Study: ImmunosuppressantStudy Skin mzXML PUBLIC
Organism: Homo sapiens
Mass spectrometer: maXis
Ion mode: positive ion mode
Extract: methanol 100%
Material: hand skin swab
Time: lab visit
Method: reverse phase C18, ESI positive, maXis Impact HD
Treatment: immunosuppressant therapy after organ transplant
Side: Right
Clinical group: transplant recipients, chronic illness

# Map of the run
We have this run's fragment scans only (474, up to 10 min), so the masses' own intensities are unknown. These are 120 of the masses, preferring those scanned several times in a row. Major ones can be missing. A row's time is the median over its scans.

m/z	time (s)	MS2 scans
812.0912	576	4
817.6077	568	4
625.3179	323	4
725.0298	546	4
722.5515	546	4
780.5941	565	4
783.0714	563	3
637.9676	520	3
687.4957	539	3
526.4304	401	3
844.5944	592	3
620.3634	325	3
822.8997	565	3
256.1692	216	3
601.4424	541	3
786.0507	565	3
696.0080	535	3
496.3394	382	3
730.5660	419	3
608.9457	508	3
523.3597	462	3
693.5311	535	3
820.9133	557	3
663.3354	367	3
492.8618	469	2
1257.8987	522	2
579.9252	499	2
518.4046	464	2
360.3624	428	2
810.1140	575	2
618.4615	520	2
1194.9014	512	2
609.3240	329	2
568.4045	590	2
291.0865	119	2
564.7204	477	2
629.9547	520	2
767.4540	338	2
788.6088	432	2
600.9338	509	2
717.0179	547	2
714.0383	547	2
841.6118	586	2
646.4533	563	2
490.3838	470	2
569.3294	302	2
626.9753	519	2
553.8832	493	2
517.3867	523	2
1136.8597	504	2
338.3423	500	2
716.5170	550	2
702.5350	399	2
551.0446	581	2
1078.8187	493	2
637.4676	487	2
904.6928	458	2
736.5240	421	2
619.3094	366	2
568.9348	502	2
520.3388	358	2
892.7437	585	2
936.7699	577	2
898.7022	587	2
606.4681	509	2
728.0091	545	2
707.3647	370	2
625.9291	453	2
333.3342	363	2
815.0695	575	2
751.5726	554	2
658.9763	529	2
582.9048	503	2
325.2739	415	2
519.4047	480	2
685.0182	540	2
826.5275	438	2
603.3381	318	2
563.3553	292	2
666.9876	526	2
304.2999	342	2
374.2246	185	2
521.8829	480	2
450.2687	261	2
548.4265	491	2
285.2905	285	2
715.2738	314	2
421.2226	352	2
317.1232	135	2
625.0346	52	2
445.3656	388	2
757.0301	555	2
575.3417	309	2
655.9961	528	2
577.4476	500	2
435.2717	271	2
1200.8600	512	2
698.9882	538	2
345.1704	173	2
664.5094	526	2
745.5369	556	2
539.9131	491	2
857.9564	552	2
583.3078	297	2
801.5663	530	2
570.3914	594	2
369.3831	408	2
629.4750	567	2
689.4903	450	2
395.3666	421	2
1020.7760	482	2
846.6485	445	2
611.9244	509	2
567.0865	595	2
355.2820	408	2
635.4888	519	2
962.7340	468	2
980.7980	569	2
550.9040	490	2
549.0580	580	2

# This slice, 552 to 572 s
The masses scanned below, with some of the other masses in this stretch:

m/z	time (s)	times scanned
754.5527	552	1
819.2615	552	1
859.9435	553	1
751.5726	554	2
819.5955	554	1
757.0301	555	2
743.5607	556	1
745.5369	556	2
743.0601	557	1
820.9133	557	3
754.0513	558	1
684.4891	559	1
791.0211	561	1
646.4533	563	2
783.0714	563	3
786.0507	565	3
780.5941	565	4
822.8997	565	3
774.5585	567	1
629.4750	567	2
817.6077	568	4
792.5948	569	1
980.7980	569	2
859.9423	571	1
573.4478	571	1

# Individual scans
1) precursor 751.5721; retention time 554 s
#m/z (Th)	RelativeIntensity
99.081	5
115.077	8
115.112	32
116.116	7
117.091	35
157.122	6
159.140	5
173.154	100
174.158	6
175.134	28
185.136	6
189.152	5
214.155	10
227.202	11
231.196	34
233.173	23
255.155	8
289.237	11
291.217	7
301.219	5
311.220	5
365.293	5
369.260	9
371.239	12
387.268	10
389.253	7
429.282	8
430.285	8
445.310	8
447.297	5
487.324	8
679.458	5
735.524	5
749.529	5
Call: By mass alone: 173.154 C10H21O2+, 117.091 C6H13O2+, 115.112 C7H15O+.

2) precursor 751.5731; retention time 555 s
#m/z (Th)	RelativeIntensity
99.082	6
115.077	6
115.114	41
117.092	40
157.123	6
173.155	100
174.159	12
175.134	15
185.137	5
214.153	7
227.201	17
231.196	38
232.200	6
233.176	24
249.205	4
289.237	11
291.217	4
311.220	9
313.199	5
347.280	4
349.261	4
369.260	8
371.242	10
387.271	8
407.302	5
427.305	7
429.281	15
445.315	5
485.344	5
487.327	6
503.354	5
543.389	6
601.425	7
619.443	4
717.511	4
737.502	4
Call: By mass alone: 173.155 C10H21O2+, 157.123 C9H17O2+, 117.092 C6H13O2+.

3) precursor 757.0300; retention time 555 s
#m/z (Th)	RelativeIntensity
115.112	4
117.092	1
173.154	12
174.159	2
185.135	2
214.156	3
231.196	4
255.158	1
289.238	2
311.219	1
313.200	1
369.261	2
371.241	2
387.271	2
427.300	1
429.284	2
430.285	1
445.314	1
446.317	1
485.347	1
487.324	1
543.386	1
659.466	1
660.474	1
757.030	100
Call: By mass alone: 173.154 C10H21O2+, 115.112 C7H15O+.

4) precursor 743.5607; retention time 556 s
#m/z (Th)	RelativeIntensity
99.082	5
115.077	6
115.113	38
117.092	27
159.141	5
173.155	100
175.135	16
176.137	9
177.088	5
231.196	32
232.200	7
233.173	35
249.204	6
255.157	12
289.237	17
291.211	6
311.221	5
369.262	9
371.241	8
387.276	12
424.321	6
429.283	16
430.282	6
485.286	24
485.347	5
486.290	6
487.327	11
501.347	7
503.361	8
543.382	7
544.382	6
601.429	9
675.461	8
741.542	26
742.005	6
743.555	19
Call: By mass alone: 173.155 C10H21O2+, 115.113 C7H15O+.

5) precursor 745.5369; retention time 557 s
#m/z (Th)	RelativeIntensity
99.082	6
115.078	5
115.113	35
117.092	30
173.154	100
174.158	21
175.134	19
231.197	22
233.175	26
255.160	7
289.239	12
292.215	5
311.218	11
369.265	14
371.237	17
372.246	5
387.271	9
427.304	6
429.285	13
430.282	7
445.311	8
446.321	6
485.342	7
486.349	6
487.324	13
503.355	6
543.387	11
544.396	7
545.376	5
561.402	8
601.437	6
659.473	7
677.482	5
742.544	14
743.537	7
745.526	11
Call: By mass alone: 173.154 C10H21O2+, 117.092 C6H13O2+.

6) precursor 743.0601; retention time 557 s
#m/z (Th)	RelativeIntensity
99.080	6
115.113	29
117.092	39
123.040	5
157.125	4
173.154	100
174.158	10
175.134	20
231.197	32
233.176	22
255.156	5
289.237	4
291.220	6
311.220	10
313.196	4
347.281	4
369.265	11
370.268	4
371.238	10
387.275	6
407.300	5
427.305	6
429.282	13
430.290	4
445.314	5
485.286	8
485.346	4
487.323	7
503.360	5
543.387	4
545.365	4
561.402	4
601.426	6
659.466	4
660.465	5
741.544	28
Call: By mass alone: 173.154 C10H21O2+, 117.092 C6H13O2+, 115.113 C7H15O+.

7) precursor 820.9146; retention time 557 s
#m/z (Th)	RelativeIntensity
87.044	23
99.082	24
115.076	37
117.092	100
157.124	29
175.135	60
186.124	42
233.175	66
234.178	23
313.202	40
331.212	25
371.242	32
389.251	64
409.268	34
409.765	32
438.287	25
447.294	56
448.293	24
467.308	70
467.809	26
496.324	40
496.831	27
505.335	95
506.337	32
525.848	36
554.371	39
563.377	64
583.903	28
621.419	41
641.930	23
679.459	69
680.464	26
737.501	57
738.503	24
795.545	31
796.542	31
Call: By mass alone: 117.092 C6H13O2+, 87.044 C4H7O2+.

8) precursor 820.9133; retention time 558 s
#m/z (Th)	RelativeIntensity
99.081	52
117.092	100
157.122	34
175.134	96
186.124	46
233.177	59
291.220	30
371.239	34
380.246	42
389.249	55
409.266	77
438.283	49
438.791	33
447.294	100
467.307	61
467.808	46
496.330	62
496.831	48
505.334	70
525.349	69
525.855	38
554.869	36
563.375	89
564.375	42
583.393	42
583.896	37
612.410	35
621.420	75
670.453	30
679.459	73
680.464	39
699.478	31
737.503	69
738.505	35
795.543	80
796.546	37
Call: By mass alone: 117.092 C6H13O2+, 99.081 C6H11O+.

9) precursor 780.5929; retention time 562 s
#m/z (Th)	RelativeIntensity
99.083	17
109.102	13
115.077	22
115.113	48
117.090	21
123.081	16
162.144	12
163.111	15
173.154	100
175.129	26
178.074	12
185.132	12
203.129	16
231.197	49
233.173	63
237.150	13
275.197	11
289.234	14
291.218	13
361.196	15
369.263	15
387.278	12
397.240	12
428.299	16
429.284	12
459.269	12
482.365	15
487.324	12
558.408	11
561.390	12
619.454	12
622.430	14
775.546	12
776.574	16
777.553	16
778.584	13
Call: By mass alone: 173.154 C10H21O2+, 123.081 C8H11O+, 115.113 C7H15O+, 109.102 C8H13+.

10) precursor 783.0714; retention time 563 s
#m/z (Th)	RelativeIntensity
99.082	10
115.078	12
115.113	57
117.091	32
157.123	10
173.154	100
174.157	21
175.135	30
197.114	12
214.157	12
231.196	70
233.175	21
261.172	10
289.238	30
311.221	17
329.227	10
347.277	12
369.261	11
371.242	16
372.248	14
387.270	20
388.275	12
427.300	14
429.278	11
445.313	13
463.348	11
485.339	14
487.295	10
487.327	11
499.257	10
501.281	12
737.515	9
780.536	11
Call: By mass alone: 173.154 C10H21O2+, 157.123 C9H17O2+, 115.113 C7H15O+.

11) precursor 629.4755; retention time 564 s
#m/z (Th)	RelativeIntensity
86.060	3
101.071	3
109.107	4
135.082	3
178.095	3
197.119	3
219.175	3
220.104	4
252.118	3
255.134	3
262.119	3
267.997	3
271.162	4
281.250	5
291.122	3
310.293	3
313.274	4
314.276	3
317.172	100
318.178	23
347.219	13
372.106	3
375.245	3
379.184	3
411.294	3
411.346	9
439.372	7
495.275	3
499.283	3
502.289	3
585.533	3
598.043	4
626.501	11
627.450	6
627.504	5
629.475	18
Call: Tentatively CCCCCCCCCCCCCCC(O)C1CCC(C2CCC(C(O)CCCCCCCCC3=CC(C)OC3=O)O2)O1 or a related isomer (C37H66O6, [M+Na]+). Class: Fatty Acyls. Another ion of the same compound would help confirm this.
Assigned peaks: 629.475: C37H66NaO6+ (precursor); 347.219: C19H32NaO4+; 317.172: C17H26NaO4+

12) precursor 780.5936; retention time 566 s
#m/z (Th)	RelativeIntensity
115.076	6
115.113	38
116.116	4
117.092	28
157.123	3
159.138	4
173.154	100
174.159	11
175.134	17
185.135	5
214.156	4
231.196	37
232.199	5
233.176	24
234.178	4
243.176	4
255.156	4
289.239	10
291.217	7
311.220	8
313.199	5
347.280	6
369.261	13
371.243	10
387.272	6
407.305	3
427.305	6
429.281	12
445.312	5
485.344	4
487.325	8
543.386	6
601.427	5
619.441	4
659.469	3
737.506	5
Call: By mass alone: 173.154 C10H21O2+, 115.113 C7H15O+, 115.076 C6H11O2+.

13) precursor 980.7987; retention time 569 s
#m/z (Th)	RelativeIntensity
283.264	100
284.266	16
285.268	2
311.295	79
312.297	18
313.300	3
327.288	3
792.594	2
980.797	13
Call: Tentatively CCCCCCCCCCCCCCCCCC(=O)OCCOCCOCCOCCOCCOCCOCCOCCOCCOCCOC(=O)CCCCCCCCCCCCCCC or a related isomer (C54H106O13, [M+NH4]+). Class: Glycerolipids.
Assigned peaks: 980.797: C54H110NO13+ (precursor); 311.295: C20H39O2+; 283.264: C18H35O2+

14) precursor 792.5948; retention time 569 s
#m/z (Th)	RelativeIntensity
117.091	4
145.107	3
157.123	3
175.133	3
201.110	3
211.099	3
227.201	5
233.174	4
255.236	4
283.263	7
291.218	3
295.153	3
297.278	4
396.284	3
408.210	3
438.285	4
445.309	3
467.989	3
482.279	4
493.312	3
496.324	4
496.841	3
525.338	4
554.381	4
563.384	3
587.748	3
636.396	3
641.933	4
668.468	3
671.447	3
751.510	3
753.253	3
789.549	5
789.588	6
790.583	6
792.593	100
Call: Probably HexCer 38:2;O3, C44H83NO9, as [M+Na]+. Another ion of the same compound would help confirm this.
Assigned peaks: 792.593: C44H83NNaO9+ (precursor); 668.468: C35H67NNaO9+ (C9H16 lost); 525.338: C27H50NaO8+; 493.312: C26H46NaO7+; 297.278: C19H37O2+; 291.218: C15H31O5+; 283.263: C18H35O2+; 233.174: C12H25O4+; 227.201: C14H27O2+; 211.099: C14H13NO+•; 201.110: C8H18NaO4+; 175.133: C9H19O3+; 157.123: C9H17O2+; 117.091: C6H13O2+

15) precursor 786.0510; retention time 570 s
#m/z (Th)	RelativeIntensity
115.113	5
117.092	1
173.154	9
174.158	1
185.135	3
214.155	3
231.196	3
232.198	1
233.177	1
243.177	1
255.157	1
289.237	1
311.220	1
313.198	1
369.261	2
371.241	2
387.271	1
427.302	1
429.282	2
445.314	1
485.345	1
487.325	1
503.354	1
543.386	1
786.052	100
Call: By mass alone: 173.154 C10H21O2+, 115.113 C7H15O+.

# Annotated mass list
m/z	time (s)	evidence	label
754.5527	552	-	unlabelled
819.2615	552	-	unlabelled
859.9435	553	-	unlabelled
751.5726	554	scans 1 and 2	unlabelled
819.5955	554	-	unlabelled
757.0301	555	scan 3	unlabelled
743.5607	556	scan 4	unlabelled
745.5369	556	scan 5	unlabelled
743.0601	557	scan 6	unlabelled
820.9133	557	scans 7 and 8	unlabelled
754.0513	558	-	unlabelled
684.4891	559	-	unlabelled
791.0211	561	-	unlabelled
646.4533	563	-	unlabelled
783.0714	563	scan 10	unlabelled
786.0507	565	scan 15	unlabelled
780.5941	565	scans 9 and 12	unlabelled
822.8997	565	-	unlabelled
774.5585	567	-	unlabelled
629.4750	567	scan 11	tentatively CCCCCCCCCCCCCCC(O)C1CCC(C2CCC(C(O)CCCCCCCCC3=CC(C)OC3=O)O2)O1 or an isomer, C37H66O6 [M+Na]+
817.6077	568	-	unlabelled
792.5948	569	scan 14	likely HexCer 38:2;O3, C44H83NO9 [M+Na]+
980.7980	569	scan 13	tentatively CCCCCCCCCCCCCCCCCC(=O)OCCOCCOCCOCCOCCOCCOCCOCCOCCOCCOC(=O)CCCCCCCCCCCCCCC or an isomer, C54H106O13 [M+NH4]+, usually a lab contaminant
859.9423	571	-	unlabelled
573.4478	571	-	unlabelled